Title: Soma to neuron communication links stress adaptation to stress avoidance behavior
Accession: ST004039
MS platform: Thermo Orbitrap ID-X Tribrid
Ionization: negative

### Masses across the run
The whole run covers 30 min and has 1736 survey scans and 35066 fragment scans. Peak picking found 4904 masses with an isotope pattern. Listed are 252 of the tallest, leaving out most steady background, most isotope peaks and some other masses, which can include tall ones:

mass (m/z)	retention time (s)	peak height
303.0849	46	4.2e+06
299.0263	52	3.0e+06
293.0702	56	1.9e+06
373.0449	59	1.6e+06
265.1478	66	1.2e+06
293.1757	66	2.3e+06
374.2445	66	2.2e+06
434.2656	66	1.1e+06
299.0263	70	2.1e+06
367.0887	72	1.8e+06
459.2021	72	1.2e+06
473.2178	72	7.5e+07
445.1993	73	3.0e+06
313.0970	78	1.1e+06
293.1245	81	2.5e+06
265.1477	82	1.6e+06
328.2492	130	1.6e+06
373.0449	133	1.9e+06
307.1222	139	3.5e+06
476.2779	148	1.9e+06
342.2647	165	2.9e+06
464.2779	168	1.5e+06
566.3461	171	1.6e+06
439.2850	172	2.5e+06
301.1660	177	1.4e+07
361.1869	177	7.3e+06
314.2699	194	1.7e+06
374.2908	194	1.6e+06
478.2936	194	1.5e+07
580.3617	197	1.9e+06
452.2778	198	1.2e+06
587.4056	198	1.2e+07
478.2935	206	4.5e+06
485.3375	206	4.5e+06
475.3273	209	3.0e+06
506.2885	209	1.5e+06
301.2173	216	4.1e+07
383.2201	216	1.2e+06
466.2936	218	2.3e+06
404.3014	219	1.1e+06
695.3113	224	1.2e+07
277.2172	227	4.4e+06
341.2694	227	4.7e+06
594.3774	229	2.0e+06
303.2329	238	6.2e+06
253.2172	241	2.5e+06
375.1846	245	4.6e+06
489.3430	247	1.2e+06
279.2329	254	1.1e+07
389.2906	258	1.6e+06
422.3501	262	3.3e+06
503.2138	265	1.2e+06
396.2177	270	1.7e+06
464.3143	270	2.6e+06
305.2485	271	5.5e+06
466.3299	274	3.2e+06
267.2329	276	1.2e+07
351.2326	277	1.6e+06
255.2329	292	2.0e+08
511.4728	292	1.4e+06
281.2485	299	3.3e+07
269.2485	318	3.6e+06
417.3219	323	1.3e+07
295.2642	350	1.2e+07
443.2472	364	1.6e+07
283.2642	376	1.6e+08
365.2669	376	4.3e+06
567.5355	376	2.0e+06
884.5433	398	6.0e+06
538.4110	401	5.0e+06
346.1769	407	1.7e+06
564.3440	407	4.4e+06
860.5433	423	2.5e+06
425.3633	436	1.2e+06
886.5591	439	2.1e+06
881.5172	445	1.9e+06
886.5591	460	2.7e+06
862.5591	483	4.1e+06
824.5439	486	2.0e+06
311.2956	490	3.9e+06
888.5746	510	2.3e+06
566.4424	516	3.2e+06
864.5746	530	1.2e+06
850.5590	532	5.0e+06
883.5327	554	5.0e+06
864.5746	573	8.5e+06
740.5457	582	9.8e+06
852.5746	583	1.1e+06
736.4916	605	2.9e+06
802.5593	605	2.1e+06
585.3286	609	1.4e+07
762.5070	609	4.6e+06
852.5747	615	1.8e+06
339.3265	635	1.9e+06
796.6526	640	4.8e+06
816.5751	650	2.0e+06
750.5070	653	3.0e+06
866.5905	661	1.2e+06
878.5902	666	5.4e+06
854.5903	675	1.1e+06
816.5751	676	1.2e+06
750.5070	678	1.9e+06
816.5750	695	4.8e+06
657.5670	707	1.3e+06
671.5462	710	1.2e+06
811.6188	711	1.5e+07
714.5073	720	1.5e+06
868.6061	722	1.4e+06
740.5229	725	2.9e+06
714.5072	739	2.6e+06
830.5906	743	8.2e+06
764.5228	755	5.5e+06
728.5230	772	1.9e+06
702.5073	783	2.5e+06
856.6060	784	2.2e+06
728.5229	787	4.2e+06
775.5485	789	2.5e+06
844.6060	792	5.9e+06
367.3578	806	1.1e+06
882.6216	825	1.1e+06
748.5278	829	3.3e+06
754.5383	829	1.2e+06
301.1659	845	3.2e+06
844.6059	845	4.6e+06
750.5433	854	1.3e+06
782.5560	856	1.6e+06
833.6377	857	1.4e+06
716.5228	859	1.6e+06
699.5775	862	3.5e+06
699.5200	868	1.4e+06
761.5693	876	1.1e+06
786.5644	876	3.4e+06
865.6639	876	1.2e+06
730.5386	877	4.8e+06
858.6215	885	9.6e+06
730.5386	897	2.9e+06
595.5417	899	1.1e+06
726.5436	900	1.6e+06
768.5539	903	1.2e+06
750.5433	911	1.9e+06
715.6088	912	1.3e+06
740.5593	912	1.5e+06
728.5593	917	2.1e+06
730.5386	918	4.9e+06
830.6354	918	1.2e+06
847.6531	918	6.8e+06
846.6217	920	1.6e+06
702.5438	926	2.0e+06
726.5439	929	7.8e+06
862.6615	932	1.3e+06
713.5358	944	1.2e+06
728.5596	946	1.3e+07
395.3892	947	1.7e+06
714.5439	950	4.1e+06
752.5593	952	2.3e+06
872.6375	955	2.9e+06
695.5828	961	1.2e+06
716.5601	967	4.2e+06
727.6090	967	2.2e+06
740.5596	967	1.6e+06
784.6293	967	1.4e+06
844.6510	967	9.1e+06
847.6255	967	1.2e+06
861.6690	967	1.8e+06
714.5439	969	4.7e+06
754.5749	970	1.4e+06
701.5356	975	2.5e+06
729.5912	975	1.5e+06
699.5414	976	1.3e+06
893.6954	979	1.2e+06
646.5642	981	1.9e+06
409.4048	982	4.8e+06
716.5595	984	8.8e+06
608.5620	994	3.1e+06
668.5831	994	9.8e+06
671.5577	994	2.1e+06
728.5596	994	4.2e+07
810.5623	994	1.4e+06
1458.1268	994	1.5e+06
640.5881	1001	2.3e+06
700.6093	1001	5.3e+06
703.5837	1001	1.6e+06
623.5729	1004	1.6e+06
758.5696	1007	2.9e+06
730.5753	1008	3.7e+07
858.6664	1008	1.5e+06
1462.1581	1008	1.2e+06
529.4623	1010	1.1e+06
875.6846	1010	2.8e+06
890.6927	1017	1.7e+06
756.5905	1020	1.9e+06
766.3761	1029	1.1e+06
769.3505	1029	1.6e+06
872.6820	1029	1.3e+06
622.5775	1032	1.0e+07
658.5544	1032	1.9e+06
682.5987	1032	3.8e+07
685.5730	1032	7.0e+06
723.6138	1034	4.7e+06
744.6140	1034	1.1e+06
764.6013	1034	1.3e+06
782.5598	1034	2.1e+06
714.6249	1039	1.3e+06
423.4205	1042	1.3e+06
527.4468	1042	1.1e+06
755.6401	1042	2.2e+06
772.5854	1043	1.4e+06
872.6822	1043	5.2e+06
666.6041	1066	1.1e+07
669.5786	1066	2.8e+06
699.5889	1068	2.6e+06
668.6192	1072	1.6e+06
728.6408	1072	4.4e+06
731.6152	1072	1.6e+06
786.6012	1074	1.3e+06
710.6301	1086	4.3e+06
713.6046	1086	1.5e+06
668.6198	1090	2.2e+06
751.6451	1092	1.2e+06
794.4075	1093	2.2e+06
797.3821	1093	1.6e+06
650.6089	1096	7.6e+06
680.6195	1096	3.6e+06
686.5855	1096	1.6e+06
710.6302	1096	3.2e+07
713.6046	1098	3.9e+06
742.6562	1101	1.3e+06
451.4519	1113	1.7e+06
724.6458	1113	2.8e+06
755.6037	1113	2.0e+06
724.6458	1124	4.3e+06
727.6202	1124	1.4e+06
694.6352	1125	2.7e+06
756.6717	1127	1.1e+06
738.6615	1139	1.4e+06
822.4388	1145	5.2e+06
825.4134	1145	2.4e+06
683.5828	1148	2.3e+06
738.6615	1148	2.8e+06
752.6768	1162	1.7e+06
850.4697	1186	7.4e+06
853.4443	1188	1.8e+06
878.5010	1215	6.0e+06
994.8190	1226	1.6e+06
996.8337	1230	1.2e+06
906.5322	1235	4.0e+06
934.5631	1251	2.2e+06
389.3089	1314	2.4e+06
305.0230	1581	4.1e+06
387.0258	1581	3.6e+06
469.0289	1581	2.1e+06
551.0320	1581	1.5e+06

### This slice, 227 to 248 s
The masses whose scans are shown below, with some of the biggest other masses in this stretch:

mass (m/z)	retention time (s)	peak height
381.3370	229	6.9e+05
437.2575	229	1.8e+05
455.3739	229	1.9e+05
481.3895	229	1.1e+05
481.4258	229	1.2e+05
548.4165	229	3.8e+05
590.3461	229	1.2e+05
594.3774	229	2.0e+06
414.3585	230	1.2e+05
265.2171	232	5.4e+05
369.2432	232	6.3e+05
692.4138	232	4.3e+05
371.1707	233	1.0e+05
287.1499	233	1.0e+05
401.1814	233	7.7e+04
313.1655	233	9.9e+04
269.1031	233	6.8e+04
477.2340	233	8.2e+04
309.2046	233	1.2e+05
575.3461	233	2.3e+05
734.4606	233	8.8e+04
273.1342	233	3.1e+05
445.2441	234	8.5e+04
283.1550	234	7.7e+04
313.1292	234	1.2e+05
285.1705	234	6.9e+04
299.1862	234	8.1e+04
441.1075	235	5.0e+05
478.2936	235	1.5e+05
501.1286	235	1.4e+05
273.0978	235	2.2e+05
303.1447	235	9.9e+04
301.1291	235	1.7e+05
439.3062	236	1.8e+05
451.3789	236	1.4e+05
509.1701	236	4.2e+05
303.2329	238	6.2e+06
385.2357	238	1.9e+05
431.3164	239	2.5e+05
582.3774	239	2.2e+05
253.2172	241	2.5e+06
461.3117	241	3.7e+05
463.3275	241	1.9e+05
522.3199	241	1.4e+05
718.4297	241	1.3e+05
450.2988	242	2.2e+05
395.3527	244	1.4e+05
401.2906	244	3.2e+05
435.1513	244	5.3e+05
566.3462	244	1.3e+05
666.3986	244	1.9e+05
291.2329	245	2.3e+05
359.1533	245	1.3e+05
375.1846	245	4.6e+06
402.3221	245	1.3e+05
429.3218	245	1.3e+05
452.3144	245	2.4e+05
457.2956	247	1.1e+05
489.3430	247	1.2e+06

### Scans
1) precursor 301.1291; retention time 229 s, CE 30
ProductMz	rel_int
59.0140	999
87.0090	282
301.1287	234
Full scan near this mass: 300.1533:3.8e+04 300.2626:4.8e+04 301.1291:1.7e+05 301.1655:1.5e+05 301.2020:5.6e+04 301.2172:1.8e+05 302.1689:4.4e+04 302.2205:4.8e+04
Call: Composition C14H21O7-; not identified further. Estimated probability 0.90.
Fragment ions:
301.1287 precursor
87.0090 C3H3O3-
59.0140 C2H3O2-

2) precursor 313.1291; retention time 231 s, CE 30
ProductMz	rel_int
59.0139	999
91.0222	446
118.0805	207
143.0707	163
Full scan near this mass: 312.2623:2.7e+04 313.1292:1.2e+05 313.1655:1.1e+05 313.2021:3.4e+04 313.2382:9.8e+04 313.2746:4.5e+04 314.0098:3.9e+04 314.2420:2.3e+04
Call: Tentative composition C15H21O7-. Estimated probability 0.86. The spectrum may be mixed.
Fragment ions:
143.0707 C7H11O3-
59.0139 C2H3O2-

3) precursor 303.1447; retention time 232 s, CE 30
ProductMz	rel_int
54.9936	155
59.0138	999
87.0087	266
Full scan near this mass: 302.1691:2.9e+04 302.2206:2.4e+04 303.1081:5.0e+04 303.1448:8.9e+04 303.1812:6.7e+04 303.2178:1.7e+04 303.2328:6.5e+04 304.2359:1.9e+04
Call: Tentative composition C14H23O7-. Estimated probability 0.89. The spectrum may be mixed.
Fragment ions:
87.0087 C3H3O3-
59.0138 C2H3O2-

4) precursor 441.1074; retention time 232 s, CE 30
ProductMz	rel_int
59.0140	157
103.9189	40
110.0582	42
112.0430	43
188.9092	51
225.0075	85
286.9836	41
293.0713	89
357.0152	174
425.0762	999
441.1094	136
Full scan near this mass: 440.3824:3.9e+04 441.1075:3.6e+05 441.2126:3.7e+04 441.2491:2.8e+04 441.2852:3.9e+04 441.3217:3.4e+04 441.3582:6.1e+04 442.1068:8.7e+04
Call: Tentative composition C20H18ClN6O4-. This scan alone may not settle the call. Estimated probability 0.70.
Fragment ions:
441.1094 precursor
425.0762 C19H14ClN6O4-
225.0075 C9H6ClN2O3-
59.0140 C2H3O2-
Ranked candidates for C20H18N6O4 [M+Cl]-:
CC(=O)OCCN(CCC#N)c1ccc(N=Nc2ccc([N+](=O)[O-])cc2C#N)cc1: 0.29
not listed: 0.71

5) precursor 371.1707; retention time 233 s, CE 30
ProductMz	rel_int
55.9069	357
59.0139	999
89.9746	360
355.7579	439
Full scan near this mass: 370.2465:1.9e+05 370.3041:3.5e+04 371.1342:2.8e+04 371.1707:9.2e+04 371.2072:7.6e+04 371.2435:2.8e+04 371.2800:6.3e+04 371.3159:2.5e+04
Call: Tentative composition C18H27O8-. The spectrum may be mixed.

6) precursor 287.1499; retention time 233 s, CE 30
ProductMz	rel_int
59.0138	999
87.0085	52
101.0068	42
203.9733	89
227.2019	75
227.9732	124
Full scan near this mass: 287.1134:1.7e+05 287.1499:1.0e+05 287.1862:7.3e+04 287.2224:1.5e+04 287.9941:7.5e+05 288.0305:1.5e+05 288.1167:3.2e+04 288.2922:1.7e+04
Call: Tentative composition C14H23O6-. Estimated probability 0.57. The spectrum may be mixed.
Fragment ions:
87.0085 C3H3O3-
59.0138 C2H3O2-

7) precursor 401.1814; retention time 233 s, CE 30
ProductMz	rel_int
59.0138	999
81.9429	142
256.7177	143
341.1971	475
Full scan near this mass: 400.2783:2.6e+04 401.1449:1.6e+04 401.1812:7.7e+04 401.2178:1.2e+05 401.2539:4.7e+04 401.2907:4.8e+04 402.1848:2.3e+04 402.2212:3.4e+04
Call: Tentative composition C19H29O9-. Estimated probability 0.64. The spectrum may be mixed.
Fragment ions:
59.0138 C2H3O2-

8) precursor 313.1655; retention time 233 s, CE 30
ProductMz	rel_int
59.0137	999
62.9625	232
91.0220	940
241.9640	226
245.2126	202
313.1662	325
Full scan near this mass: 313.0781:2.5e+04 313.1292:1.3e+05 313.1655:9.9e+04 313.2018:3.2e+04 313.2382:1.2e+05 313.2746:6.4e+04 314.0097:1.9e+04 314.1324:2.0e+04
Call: Tentative composition C16H25O6-. This scan alone may not settle the call. The spectrum may be mixed.

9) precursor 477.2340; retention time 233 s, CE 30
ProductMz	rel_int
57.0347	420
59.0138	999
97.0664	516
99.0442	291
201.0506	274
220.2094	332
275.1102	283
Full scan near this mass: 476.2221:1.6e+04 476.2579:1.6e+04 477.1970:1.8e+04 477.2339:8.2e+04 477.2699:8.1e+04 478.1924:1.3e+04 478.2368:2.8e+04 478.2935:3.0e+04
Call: Tentative composition C22H37O11-. Estimated probability 0.57. The spectrum may be mixed.
Fragment ions:
99.0442 C5H7O2-
97.0664 C6H9O-
59.0138 C2H3O2-
57.0347 C3H5O-

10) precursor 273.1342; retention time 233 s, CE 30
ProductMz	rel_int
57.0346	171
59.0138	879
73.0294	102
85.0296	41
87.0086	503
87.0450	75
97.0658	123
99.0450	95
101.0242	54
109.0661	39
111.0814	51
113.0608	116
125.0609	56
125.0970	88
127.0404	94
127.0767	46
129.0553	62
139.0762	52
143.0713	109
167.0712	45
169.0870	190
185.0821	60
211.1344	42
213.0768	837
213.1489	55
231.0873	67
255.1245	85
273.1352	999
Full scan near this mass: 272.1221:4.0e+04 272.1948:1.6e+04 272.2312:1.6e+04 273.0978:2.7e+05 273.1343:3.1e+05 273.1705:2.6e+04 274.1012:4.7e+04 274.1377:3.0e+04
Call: Composition C13H21O6-; not identified further. Estimated probability 1.00.
Fragment ions:
273.1352 precursor
255.1245 C13H19O5-
231.0873 C10H15O6-
213.0768 C10H13O5-
211.1344 C12H19O3-
185.0821 C9H13O4-
169.0870 C9H13O3-
167.0712 C9H11O3-
143.0713 C7H11O3-
139.0762 C8H11O2-
129.0553 C6H9O3-
127.0767 C7H11O2-
127.0404 C6H7O3-
125.0970 C8H13O-
125.0609 C7H9O2-
113.0608 C6H9O2-
111.0814 C7H11O-
109.0661 C7H9O-
101.0242 C4H5O3-
99.0450 C5H7O2-
97.0658 C6H9O-
87.0450 C4H7O2-
87.0086 C3H3O3-
85.0296 C4H5O2-
73.0294 C3H5O2-
59.0138 C2H3O2-
57.0346 C3H5O-

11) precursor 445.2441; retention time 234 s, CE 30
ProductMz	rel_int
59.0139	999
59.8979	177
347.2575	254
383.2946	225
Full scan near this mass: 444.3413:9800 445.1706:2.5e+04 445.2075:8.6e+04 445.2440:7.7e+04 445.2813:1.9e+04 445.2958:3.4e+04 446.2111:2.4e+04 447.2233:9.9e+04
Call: Tentative composition C22H37O9-. This scan alone may not settle the call. Estimated probability 0.74. The spectrum may be mixed.
Fragment ions:
59.0139 C2H3O2-

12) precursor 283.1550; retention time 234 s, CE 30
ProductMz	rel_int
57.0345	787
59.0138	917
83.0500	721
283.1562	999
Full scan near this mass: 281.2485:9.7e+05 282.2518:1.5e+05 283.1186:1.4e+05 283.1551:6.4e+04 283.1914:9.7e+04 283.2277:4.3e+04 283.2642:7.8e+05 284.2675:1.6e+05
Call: Likely formula C15H24O5 ([M-H]-, ion C15H23O5-). Estimated probability 0.88. The spectrum may be mixed.
Fragment ions:
283.1562 precursor
83.0500 C5H7O-
59.0138 C2H3O2-
57.0345 C3H5O-

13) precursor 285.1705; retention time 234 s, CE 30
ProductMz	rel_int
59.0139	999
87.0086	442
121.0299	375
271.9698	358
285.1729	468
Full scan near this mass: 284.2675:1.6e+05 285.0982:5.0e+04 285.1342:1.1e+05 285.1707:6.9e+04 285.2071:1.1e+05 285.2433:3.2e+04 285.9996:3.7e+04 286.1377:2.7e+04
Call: Composition C15H25O5-; not identified further. Estimated probability 0.92.
Fragment ions:
285.1729 precursor
121.0299 C7H5O2-
87.0086 C3H3O3-
59.0139 C2H3O2-

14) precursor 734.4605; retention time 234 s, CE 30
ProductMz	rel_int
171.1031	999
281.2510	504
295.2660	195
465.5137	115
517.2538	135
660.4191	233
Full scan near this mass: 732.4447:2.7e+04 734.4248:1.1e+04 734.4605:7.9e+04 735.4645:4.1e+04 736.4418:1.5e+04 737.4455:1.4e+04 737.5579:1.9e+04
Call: Tentative composition C37H69NO11P-.

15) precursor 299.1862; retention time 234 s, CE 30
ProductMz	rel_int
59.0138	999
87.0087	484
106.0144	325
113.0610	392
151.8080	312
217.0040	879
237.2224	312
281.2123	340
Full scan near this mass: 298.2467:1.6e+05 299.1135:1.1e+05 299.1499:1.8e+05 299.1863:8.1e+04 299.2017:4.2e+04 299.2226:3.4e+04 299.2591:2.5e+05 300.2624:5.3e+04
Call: Tentative composition C16H27O5-. This scan alone may not settle the call. The spectrum may be mixed.

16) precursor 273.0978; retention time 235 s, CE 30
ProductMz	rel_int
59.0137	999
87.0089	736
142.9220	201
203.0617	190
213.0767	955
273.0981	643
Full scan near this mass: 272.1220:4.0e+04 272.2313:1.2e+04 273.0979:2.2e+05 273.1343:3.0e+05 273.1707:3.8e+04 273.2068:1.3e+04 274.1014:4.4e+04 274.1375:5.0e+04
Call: Composition C12H17O7-; not identified further. Estimated probability 0.93.
Fragment ions:
273.0981 precursor
213.0767 C10H13O5-
87.0089 C3H3O3-
59.0137 C2H3O2-

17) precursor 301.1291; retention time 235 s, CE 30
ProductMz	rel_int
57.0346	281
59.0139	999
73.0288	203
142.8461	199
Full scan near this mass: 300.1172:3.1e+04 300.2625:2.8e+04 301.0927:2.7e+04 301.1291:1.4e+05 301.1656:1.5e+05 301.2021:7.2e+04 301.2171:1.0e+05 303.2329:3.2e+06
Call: Composition C14H21O7-; not identified further. Estimated probability 0.98.
Fragment ions:
73.0288 C3H5O2-
59.0139 C2H3O2-
57.0346 C3H5O-

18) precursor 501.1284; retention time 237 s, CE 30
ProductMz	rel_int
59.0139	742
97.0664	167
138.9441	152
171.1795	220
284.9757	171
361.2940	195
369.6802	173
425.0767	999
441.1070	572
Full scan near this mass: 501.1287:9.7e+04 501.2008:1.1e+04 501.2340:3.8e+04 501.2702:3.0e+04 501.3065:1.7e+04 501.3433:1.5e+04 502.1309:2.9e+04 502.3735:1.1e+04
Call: Neutral losses: C2H4O2 to 441.1070. The spectrum may be mixed.

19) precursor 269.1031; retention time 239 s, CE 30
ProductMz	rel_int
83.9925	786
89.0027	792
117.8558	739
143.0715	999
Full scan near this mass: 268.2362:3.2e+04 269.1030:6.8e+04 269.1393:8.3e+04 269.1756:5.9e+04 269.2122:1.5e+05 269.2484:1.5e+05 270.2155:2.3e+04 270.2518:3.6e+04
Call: Tentative composition C13H17O6-. Estimated probability 0.64. The spectrum may be mixed.
Fragment ions:
143.0715 C7H11O3-

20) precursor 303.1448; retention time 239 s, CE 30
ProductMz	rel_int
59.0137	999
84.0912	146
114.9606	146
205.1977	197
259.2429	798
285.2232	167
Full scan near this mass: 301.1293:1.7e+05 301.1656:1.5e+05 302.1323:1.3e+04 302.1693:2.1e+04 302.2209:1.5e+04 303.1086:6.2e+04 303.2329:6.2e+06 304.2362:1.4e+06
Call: Tentative composition C14H23O7-. This scan alone may not settle the call. The spectrum may be mixed.

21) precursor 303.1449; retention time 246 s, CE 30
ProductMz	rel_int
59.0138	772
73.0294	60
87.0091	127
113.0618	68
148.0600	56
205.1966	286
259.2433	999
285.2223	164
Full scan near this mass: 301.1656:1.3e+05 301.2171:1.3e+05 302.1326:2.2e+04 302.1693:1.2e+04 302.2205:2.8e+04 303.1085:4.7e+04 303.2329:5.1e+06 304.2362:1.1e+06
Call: Tentative composition C14H23O7-. This scan alone may not settle the call. The spectrum may be mixed.

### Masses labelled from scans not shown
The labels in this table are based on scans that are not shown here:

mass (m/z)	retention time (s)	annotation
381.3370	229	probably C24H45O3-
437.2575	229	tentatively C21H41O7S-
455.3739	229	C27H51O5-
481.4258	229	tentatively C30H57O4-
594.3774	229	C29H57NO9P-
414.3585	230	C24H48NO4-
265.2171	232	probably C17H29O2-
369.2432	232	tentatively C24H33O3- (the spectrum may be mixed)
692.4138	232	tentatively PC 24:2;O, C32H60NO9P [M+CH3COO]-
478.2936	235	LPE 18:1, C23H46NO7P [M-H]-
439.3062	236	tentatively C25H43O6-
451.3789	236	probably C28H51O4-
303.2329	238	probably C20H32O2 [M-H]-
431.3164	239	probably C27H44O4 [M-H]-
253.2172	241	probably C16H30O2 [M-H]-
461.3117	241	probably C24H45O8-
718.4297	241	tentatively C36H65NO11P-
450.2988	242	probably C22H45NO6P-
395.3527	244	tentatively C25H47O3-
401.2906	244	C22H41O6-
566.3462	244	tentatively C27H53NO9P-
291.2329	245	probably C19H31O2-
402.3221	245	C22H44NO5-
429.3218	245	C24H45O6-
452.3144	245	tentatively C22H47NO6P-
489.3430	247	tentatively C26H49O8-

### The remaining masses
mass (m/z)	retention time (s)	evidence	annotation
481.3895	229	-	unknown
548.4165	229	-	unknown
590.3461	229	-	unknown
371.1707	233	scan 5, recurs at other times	tentatively C18H27O8- (the spectrum may be mixed) (perhaps background, or a peak's tail)
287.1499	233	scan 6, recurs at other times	tentatively C14H23O6- (the spectrum may be mixed) (perhaps background, or a peak's tail)
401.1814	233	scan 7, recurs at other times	tentatively C19H29O9- (the spectrum may be mixed) (perhaps background, or a peak's tail)
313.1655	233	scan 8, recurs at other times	tentatively C16H25O6- (the spectrum may be mixed) (perhaps background, or a peak's tail)
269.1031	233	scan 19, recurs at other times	tentatively C13H17O6- (the spectrum may be mixed) (perhaps background, or a peak's tail)
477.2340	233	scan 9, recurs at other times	tentatively C22H37O11- (the spectrum may be mixed) (perhaps background, or a peak's tail)
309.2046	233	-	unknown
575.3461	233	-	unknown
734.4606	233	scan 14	tentatively C37H69NO11P-
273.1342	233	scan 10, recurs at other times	C13H21O6- (perhaps background, or a peak's tail)
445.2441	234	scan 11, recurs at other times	tentatively C22H37O9- (the spectrum may be mixed) (perhaps background, or a peak's tail)
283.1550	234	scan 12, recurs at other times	probably C15H24O5 [M-H]- (the spectrum may be mixed) (perhaps background, or a peak's tail)
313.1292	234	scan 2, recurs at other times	tentatively C15H21O7- (the spectrum may be mixed) (perhaps background, or a peak's tail)
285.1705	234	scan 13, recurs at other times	C15H25O5- (perhaps background, or a peak's tail)
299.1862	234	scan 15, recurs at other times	tentatively C16H27O5- (the spectrum may be mixed) (perhaps background, or a peak's tail)
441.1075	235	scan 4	tentatively C20H18ClN6O4-
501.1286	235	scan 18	unknown
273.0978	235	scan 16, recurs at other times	C12H17O7- (perhaps background, or a peak's tail)
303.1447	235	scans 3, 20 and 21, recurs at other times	tentatively C14H23O7- (the spectrum may be mixed) (perhaps background, or a peak's tail)
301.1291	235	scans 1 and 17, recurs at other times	C14H21O7- (perhaps background, or a peak's tail)
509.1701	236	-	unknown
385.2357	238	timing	probably [M-H+CH3COONa]- of the molecule that gives 303.2329 (C20H32O2)
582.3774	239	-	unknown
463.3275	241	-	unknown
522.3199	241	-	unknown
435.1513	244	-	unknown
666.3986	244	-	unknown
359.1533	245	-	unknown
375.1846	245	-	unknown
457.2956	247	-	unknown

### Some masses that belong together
- At 238 s, 2 masses probably come from one molecule, C20H32O2: 303.2329 [M-H]- and 385.2357 [M-H+CH3COONa]-.